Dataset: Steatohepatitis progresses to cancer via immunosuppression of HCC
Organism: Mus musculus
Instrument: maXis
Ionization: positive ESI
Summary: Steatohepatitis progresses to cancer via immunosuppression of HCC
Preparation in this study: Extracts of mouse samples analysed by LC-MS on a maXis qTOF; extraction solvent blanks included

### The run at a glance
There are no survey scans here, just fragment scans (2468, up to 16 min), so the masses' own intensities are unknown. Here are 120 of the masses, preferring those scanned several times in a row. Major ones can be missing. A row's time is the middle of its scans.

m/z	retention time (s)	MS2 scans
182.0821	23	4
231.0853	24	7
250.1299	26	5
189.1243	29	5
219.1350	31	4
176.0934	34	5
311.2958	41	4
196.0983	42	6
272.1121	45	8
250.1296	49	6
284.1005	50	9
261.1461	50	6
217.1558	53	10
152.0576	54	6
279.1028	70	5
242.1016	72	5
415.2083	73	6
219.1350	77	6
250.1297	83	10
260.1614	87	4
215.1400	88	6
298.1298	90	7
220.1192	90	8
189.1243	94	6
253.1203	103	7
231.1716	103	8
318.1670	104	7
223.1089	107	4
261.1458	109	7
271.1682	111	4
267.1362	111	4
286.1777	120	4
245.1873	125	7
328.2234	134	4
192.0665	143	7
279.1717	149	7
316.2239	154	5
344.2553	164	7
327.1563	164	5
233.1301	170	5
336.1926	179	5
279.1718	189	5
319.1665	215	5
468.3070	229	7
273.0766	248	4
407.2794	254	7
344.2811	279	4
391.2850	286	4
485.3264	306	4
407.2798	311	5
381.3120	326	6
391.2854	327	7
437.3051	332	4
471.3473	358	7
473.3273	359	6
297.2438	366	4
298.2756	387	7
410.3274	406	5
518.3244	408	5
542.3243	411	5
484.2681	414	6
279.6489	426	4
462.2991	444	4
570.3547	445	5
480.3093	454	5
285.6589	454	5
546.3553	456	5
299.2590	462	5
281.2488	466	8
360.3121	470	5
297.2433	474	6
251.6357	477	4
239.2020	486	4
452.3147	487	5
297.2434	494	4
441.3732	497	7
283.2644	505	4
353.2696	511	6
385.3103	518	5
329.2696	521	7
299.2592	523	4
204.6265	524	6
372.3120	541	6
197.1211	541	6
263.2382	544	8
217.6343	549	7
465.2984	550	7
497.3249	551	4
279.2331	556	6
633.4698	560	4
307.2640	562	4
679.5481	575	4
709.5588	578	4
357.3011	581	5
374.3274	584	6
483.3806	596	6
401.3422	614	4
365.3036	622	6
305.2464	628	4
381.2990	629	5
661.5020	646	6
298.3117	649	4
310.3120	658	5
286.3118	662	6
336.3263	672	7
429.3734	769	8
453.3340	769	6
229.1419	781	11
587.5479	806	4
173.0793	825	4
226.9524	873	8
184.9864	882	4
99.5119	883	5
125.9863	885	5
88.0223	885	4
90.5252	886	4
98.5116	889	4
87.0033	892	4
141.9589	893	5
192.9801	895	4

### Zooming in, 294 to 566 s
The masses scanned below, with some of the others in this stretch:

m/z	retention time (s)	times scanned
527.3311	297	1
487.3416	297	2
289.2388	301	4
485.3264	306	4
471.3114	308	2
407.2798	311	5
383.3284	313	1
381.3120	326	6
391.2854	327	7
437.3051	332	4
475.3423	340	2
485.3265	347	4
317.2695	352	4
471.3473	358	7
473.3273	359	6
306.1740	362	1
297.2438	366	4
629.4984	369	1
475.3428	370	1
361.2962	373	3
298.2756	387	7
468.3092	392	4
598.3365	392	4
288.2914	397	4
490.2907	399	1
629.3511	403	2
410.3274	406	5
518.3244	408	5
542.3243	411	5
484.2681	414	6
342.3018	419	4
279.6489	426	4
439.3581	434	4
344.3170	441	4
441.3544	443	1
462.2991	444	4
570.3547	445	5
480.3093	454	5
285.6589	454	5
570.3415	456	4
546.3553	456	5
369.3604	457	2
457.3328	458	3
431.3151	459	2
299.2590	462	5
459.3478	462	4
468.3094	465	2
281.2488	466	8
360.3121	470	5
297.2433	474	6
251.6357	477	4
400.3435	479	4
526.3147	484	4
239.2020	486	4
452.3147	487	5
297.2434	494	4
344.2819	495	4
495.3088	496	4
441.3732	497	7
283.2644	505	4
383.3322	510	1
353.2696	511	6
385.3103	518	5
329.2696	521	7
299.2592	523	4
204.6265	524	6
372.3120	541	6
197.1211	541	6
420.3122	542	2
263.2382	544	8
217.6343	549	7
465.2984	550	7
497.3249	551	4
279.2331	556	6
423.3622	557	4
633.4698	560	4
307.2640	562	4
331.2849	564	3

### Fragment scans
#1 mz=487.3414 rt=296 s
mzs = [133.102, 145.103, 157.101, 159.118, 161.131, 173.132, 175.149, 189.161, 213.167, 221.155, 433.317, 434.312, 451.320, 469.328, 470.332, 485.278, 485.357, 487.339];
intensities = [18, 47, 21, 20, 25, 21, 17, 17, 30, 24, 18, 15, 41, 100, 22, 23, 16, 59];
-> Ion formula C30H47O5+; adduct and structure open. (p = 0.98). Class: Steroids and steroid derivatives.
Peak assignments:
  487.339: C30H47O5+ precursor
  469.328: C30H45O4+ (H2O lost)
  451.320: C30H43O3+ (2 H2O lost)
  221.155: C14H21O2+
  175.149: C13H19+
  173.132: C13H17+
  161.131: C12H17+
  159.118: C12H15+
  157.101: C12H13+
  133.102: C10H13+

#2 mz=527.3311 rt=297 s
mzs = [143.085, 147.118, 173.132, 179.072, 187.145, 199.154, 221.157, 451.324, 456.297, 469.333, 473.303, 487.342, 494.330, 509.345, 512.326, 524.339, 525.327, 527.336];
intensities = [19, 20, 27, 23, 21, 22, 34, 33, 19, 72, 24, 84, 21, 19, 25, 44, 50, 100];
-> By mass alone: 147.118 C11H15+, 143.085 C11H11+.

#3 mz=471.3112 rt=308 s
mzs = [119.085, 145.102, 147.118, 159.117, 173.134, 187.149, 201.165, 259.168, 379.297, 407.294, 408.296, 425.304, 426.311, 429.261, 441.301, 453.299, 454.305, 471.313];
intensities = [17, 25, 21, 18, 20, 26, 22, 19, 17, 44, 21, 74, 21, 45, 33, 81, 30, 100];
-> Ion formula C29H43O5+; adduct and structure open. (p = 1.00).
Peak assignments:
  471.313: C29H43O5+ precursor
  453.299: C29H41O4+ (H2O lost)
  441.301: C28H41O4+ (CH2O lost)
  429.261: C26H37O5+ (C3H6 lost)
  425.304: C28H41O3+ (CH2O2 lost)
  407.294: C28H39O2+ (CH2O2 + H2O lost)
  379.297: C27H39O+ (C2H4O4 lost)
  259.168: C17H23O2+
  201.165: C15H21+
  187.149: C14H19+
  159.117: C12H15+
  147.118: C11H15+
  145.102: C11H13+
  119.085: C9H11+

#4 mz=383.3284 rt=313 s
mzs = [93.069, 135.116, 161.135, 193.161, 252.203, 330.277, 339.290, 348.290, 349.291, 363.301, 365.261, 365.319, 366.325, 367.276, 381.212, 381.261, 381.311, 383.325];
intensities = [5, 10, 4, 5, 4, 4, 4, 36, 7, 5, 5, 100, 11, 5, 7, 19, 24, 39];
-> Ion C22H43N2O3+, likely [M+H]+ of C22H42N2O3; structure open. A better scan would help confirm this. (p = 0.89).
Peak assignments:
  383.325: C22H43N2O3+ precursor
  365.319: C22H41N2O2+ (H2O lost)
  348.290: C22H38NO2+ (H2O + NH3 lost)
  339.290: C21H39O3+ (CH4N2 lost)
  330.277: C22H36NO+ (2 H2O + NH3 lost)
  135.116: C10H15+
  93.069: C7H9+

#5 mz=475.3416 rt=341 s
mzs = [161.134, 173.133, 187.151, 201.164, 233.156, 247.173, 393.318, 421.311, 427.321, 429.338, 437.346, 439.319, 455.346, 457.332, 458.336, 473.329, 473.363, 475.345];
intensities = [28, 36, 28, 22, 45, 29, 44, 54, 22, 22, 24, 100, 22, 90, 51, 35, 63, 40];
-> Ion C29H47O5+, likely [M+H]+ of C29H46O5; structure open. (p = 0.95).
Peak assignments:
  475.345: C29H47O5+ precursor
  457.332: C29H45O4+ (H2O lost)
  439.319: C29H43O3+ (2 H2O lost)
  429.338: C28H45O3+ (CH2O2 lost)
  427.321: C28H43O3+ (CH4O2 lost)
  421.311: C29H41O2+ (3 H2O lost)
  393.318: C28H41O+
  201.164: C15H21+
  173.133: C13H17+
  161.134: C12H17+

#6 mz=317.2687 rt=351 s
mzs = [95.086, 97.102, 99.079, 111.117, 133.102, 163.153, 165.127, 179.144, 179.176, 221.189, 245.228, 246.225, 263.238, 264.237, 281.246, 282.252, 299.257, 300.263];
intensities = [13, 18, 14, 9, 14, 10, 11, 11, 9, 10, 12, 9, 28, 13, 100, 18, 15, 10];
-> Ion C18H37O4+, likely [M+H]+ of C18H36O4; structure open. (p = 0.94). Class: Fatty Acyls.
Structure candidates for C18H36O4 [M+H]+, most likely first:
  9,10-Dihydroxystearic acid, CCCCCCCCC(O)C(O)CCCCCCCC(=O)O (0.11)
  10,13-dihydroxyoctadecanoic acid, CCCCCC(O)CCC(O)CCCCCCCCC(=O)O (0.08)
  8,11-dihydroxyoctadecanoic acid, CCCCCCCC(O)CCC(O)CCCCCCC(=O)O (0.06)
  10,12-dihydroxyoctadecanoic acid, CCCCCCC(O)CC(O)CCCCCCCCC(=O)O (0.06)
  9,12-dihydroxy stearic acid, CCCCCCC(O)CCC(O)CCCCCCCC(=O)O (0.05)
  something else (0.64)
Peak assignments:
  299.257: C18H35O3+ (H2O lost)
  281.246: C18H33O2+ (2 H2O lost)
  263.238: C18H31O+ (3 H2O lost)
  245.228: C18H29+
  221.189: C15H25O+
  165.127: C11H17O+
  133.102: C10H13+
  111.117: C8H15+
  97.102: C7H13+
  95.086: C7H11+

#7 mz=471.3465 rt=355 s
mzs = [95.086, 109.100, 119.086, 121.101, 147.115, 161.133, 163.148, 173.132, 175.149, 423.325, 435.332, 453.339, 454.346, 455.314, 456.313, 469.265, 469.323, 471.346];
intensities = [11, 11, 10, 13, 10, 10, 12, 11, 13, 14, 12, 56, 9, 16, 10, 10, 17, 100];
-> Ion formula C30H47O4+; adduct and structure open. (p = 0.98).
Peak assignments:
  471.346: C30H47O4+ precursor
  455.314: C29H43O4+ (CH4 lost)
  453.339: C30H45O3+ (H2O lost)
  423.325: C29H43O2+ (CH4O2 lost)
  175.149: C13H19+
  173.132: C13H17+
  163.148: C12H19+
  161.133: C12H17+
  121.101: C9H13+
  119.086: C9H11+
  109.100: C8H13+
  95.086: C7H11+

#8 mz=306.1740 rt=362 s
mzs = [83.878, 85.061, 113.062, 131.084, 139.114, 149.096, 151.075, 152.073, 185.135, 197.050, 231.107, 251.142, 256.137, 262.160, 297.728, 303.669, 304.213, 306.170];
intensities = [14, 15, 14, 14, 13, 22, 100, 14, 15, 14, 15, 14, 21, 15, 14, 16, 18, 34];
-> Candidate ion formulas, none certain: C14H28NO4S+ 0.20.

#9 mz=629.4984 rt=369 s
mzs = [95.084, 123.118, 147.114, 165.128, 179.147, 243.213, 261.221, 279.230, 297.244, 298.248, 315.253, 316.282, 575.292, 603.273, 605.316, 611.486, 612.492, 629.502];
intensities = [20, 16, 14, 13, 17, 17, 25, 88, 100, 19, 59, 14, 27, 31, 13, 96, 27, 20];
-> Ion formula C36H69O8+; adduct and structure open. (p = 0.93).
Peak assignments:
  629.502: C36H69O8+ precursor
  611.486: C36H67O7+ (H2O lost)
  315.253: C18H35O4+
  297.244: C18H33O3+
  279.230: C18H31O2+
  261.221: C18H29O+
  165.128: C11H17O+
  123.118: C9H15+

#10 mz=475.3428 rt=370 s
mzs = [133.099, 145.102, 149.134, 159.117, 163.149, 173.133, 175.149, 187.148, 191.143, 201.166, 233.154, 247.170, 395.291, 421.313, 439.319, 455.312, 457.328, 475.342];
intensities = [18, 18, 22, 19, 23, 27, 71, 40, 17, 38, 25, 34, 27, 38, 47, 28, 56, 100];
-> Ion C29H47O5+, likely [M+H]+ of C29H46O5; structure open. (p = 0.93).
Peak assignments:
  475.342: C29H47O5+ precursor
  457.328: C29H45O4+ (H2O lost)
  439.319: C29H43O3+ (2 H2O lost)
  421.313: C29H41O2+ (3 H2O lost)
  247.170: C16H23O2+
  233.154: C15H21O2+
  191.143: C13H19O+
  187.148: C14H19+
  175.149: C13H19+
  173.133: C13H17+
  163.149: C12H19+
  159.117: C12H15+
  145.102: C11H13+

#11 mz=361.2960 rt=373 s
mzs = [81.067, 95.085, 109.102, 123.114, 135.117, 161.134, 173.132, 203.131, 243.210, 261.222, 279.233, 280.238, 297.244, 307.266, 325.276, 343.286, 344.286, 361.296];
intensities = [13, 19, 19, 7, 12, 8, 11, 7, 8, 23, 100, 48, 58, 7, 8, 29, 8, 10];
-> Ion C20H41O5+, likely [M+H]+ of C20H40O5; structure open. (p = 0.95). Class: Fatty Acyls.
Structure candidates for C20H40O5 [M+H]+, most likely first:
  12-ethoxy-9,13-dihydroxyoctadecanoic acid, CCCCCC(O)C(CCC(O)CCCCCCCC(=O)O)OCC (0.13)
  ethyl 9,10,18-trihydroxyoctadecanoate, CCOC(=O)CCCCCCCC(O)C(O)CCCCCCCCO (0.11)
  ethyl 9,10,12-trihydroxyoctadecanoate, CCCCCCC(O)CC(O)C(O)CCCCCCCC(=O)OCC (0.05)
  CCOC(CCCCCCCC(=O)O)C(O)CCCCCCCCO (in silico) (0.05)
  something else (0.66)
Peak assignments:
  361.296: C20H41O5+ precursor
  343.286: C20H39O4+ (H2O lost)
  325.276: C20H37O3+ (2 H2O lost)
  307.266: C20H35O2+ (3 H2O lost)
  297.244: C18H33O3+
  279.233: C18H31O2+
  261.222: C18H29O+
  243.210: C18H27+
  173.132: C13H17+
  161.134: C12H17+
  135.117: C10H15+
  109.102: C8H13+
  95.085: C7H11+

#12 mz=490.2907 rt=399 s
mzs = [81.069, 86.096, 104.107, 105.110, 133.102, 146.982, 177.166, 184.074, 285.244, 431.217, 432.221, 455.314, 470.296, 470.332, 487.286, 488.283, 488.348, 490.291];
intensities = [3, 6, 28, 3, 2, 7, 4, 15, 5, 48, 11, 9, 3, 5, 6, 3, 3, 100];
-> Level 3: C22H46NO7P | [M+Na]+ | LPC 14:0 or isomer. Branching and the place of the chain on the backbone are not determined. (lysophosphatidylcholine).
Peak assignments:
  490.291: C22H46NNaO7P+ precursor
  431.217: C19H37NaO7P+ (C3H9N lost)
  285.244: C17H33O3+
  146.982: C2H5NaO4P+
  104.107: C5H14NO+
  86.096: C5H12N+
  81.069: C6H9+

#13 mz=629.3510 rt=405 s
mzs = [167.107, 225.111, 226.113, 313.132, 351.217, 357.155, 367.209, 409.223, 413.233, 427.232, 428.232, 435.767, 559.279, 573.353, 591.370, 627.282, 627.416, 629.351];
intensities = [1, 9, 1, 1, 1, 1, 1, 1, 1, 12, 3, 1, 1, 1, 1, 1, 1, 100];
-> Tentative composition C30H54NaO12+. (p = 0.76).
Peak assignments:
  629.351: C30H54NaO12+ precursor
  409.223: C20H34NaO7+
  167.107: C10H15O2+

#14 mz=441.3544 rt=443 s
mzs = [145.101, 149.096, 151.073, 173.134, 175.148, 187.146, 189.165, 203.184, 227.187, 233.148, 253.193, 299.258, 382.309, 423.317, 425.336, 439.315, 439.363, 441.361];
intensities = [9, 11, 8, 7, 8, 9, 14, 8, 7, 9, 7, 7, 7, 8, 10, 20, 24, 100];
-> By mass alone: 173.134 C13H17+, 145.101 C11H13+.

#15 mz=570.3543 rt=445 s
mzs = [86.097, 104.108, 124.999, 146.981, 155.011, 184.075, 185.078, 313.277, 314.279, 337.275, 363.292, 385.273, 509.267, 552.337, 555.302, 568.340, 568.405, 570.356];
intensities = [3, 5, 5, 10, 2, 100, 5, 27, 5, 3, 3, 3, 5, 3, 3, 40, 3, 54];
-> Ion C30H53NO7P+, likely [M+H]+ of C30H52NO7P; structure open. (p = 0.91). Class: Glycerophospholipids.
Peak assignments:
  570.356: C30H53NO7P+ precursor
  124.999: C2H6O4P+
  104.108: C5H14NO+

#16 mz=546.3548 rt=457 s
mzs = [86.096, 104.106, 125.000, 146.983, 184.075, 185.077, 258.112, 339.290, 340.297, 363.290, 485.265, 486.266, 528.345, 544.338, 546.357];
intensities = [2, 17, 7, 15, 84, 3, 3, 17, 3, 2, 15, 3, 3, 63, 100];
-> A weak lead: LPC 20:3, C28H52NO7P, [M+H]+. (p = 0.70).
Peak assignments:
  546.357: C28H53NO7P+ precursor
  339.290: C21H39O3+
  125.000: C2H6O4P+
  104.106: C5H14NO+

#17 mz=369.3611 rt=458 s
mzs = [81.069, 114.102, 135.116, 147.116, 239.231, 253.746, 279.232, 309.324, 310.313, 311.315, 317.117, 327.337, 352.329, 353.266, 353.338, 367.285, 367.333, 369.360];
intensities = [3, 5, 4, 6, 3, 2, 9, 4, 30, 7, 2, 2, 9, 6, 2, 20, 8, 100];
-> Tentatively N-[4-(diaminomethylideneamino)butyl]hexadecanamide, CCCCCCCCCCCCCCCC(=O)NCCCCN=C(N)N or a related isomer (C21H44N4O, [M+H]+).

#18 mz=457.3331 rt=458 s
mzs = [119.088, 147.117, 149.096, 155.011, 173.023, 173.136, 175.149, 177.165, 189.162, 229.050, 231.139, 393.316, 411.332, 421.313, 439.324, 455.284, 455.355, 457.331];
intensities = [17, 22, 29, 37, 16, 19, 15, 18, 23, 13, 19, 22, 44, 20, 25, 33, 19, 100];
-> Ion formula C29H45O4+; adduct and structure open.

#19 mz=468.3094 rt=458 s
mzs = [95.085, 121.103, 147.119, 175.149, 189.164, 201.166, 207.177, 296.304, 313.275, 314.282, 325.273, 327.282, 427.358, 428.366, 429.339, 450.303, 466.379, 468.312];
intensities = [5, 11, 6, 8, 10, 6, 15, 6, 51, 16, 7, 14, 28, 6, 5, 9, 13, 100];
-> Tentative composition C22H47NO7P+. A better scan would help confirm this. (p = 0.85).
Peak assignments:
  468.312: C22H47NO7P+ precursor
  325.273: C20H37O3+
  313.275: C19H37O3+ (C3H10NO4P lost)
  201.166: C15H21+
  189.164: C14H21+
  175.149: C13H19+
  95.085: C7H11+

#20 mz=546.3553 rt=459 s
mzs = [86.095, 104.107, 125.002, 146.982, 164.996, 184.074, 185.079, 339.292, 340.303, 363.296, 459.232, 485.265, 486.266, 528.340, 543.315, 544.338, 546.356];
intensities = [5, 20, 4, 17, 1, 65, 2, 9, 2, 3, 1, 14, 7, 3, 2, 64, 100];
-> A weak lead: LPC 20:3, C28H52NO7P, [M+H]+.

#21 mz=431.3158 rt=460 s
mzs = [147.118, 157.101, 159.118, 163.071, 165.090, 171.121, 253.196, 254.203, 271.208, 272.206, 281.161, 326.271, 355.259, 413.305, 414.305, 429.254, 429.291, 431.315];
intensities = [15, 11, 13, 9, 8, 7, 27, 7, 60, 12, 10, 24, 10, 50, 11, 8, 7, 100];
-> Ion formula C27H43O4+; adduct and structure open.

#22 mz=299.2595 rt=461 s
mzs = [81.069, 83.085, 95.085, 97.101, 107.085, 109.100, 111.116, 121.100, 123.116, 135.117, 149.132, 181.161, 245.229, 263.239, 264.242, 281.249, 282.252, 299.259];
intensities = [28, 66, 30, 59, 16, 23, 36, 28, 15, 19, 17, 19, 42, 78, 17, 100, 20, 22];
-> Ion formula C18H35O3+; adduct and structure open. (p = 1.00).
Peak assignments:
  299.259: C18H35O3+ precursor
  281.249: C18H33O2+ (H2O lost)
  263.239: C18H31O+ (2 H2O lost)
  245.229: C18H29+ (3 H2O lost)
  149.132: C11H17+
  135.117: C10H15+
  123.116: C9H15+ (C9H20O3 lost)
  111.116: C8H15+ (C10H20O3 lost)
  109.100: C8H13+ (C10H22O3 lost)
  107.085: C8H11+
  97.101: C7H13+
  95.085: C7H11+
  83.085: C6H11+
  81.069: C6H9+

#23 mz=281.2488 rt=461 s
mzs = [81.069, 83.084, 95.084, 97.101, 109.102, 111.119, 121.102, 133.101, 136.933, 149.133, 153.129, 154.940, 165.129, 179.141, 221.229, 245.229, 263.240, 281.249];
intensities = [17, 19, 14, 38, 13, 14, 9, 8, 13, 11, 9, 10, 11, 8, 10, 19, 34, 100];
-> Ion C18H33O2+, likely [M+H]+ of C18H32O2; structure open. (p = 0.81).
Peak assignments:
  281.249: C18H33O2+ precursor
  165.129: C11H17O+ (C7H16O lost)
  153.129: C10H17O+ (C8H16O lost)
  149.133: C11H17+ (C7H16O2 lost)
  133.101: C10H13+
  121.102: C9H13+ (C9H20O2 lost)
  109.102: C8H13+ (C10H20O2 lost)
  97.101: C7H13+ (C11H20O2 lost)
  95.084: C7H11+ (C11H22O2 lost)
  83.084: C6H11+ (C12H22O2 lost)
  81.069: C6H9+

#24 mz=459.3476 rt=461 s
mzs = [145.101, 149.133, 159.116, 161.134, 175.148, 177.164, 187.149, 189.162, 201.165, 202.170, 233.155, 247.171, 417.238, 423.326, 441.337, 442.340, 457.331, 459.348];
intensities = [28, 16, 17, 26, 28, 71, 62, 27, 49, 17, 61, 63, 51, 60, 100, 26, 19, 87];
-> Ion formula C29H47O4+; adduct and structure open. (p = 1.00). Class: Prenol lipids.
Peak assignments:
  459.348: C29H47O4+ precursor
  441.337: C29H45O3+ (H2O lost)
  423.326: C29H43O2+ (2 H2O lost)
  247.171: C16H23O2+
  233.155: C15H21O2+
  201.165: C15H21+
  189.162: C14H21+
  187.149: C14H19+
  177.164: C13H21+
  175.148: C13H19+
  161.134: C12H17+
  159.116: C12H15+
  149.133: C11H17+
  145.101: C11H13+

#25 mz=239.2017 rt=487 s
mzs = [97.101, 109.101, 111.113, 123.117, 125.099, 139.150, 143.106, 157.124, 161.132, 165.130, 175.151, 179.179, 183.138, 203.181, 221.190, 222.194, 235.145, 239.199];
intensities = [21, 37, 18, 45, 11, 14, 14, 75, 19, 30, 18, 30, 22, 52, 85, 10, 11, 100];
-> Ion C15H27O2+, likely [M+H]+ of C15H26O2; structure open. (p = 0.91).
Peak assignments:
  239.199: C15H27O2+ precursor
  221.190: C15H25O+ (H2O lost)
  183.138: C11H19O2+ (C4H8 lost)
  179.179: C13H23+ (C2H4O2 lost)
  161.132: C12H17+
  157.124: C9H17O2+ (C6H10 lost)
  143.106: C8H15O2+ (C7H12 lost)
  123.117: C9H15+ (C6H12O2 lost)
  109.101: C8H13+ (C7H14O2 lost)
  97.101: C7H13+ (C8H14O2 lost)

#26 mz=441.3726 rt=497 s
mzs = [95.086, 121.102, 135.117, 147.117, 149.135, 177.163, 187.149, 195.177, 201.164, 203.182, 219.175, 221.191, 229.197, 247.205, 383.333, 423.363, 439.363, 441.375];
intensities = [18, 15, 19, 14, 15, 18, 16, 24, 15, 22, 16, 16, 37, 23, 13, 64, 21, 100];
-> Ion formula C30H49O2+; adduct and structure open. (p = 1.00).
Peak assignments:
  441.375: C30H49O2+ precursor
  423.363: C30H47O+ (H2O lost)
  383.333: C27H43O+ (C3H6O lost)
  247.205: C17H27O+ (C13H22O lost)
  229.197: C17H25+
  221.191: C15H25O+
  219.175: C15H23O+
  201.164: C15H21+
  187.149: C14H19+
  177.163: C13H21+
  147.117: C11H15+
  135.117: C10H15+
  121.102: C9H13+
  95.086: C7H11+

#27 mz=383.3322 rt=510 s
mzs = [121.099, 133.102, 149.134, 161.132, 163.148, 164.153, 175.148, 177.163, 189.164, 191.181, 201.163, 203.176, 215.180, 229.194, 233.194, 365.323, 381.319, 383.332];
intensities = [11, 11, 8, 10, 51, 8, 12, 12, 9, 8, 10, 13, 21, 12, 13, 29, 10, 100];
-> Ion formula C27H43O+; adduct and structure open. (p = 1.00).
Peak assignments:
  383.332: C27H43O+ precursor
  365.323: C27H41+ (H2O lost)
  229.194: C17H25+ (C10H18O lost)
  215.180: C16H23+ (C11H20O lost)
  201.163: C15H21+ (C12H22O lost)
  191.181: C14H23+ (C13H20O lost)
  189.164: C14H21+ (C13H22O lost)
  177.163: C13H21+
  175.148: C13H19+
  163.148: C12H19+
  161.132: C12H17+
  149.134: C11H17+
  133.102: C10H13+

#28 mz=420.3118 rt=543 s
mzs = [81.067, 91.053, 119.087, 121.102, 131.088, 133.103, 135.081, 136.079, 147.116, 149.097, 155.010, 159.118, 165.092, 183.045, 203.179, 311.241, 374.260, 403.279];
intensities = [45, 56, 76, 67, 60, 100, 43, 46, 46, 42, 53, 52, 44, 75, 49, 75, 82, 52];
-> Ion formula C25H42NO4+; adduct and structure open. (p = 0.95).
Peak assignments:
  203.179: C15H23+
  183.045: C12H7O2+
  165.092: C10H13O2+
  159.118: C12H15+
  149.097: C10H13O+
  147.116: C11H15+
  135.081: C9H11O+
  133.103: C10H13+
  121.102: C9H13+
  119.087: C9H11+
  91.053: C7H7+

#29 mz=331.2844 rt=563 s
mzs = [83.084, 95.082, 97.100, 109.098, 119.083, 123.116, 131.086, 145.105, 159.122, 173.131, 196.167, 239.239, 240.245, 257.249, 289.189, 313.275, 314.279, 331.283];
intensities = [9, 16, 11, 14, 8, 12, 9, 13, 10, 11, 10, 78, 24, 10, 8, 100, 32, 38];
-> Ion formula C19H39O4+; adduct and structure open. (p = 0.99).
Peak assignments:
  331.283: C19H39O4+ precursor
  313.275: C19H37O3+ (H2O lost)
  257.249: C16H33O2+ (C3H6O2 lost)
  239.239: C16H31O+ (C3H8O3 lost)
  131.086: C10H11+
  123.116: C9H15+
  97.100: C7H13+

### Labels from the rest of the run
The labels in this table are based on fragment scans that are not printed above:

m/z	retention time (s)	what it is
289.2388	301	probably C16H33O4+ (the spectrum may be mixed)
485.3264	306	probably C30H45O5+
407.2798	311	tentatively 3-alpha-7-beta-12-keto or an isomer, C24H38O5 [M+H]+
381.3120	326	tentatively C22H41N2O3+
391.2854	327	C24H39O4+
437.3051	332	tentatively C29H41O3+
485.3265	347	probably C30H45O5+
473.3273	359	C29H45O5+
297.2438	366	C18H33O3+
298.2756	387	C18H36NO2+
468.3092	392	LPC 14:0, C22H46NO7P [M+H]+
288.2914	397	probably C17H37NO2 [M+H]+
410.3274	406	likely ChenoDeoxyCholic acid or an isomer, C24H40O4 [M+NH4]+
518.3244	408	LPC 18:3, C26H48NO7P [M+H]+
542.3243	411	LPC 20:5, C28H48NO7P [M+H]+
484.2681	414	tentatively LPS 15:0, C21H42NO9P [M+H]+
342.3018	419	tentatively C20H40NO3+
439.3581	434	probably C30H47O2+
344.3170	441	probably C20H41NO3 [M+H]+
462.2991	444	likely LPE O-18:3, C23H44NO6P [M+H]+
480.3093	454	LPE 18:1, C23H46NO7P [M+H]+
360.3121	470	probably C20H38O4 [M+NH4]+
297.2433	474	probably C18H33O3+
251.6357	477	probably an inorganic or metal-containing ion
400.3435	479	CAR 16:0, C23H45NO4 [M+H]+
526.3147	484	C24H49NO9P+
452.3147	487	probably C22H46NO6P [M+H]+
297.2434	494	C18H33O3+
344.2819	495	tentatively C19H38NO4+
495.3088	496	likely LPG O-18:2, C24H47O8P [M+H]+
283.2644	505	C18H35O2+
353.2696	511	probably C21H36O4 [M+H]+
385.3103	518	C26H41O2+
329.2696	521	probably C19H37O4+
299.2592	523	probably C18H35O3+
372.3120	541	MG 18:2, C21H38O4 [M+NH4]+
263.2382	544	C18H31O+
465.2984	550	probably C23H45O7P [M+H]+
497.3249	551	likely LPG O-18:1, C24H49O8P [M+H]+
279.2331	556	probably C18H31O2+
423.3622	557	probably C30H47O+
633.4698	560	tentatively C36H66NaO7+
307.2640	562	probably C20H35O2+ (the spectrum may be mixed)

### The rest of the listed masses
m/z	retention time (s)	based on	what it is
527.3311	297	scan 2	unassigned
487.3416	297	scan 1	C30H47O5+
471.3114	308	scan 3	C29H43O5+
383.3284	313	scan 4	probably C22H42N2O3 [M+H]+
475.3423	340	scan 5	probably C29H46O5 [M+H]+
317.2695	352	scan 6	probably C18H36O4 [M+H]+
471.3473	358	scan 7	C30H47O4+
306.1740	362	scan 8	unassigned
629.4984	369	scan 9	C36H69O8+
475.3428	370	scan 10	probably C29H46O5 [M+H]+
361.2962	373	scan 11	probably C20H40O5 [M+H]+
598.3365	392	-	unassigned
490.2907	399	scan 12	tentatively LPC 14:0 or an isomer, C22H46NO7P [M+Na]+
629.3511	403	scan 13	tentatively C30H54NaO12+
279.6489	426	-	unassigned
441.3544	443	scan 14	unassigned
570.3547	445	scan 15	probably C30H52NO7P [M+H]+
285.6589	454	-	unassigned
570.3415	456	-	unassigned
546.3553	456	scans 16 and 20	tentatively LPC 20:3, C28H52NO7P [M+H]+
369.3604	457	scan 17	tentatively N-[4-(diaminomethylideneamino)butyl]hexadecanamide or an isomer, C21H44N4O [M+H]+
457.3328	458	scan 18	probably C29H45O4+
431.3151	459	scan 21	probably C27H43O4+
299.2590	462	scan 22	C18H35O3+
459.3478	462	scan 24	C29H47O4+
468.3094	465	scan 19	tentatively C22H47NO7P+
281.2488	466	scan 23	probably C18H32O2 [M+H]+
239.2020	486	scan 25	probably C15H26O2 [M+H]+
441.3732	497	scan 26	C30H49O2+
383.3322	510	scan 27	C27H43O+
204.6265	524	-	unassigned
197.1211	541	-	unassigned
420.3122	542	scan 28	C25H42NO4+
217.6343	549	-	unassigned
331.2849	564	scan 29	C19H39O4+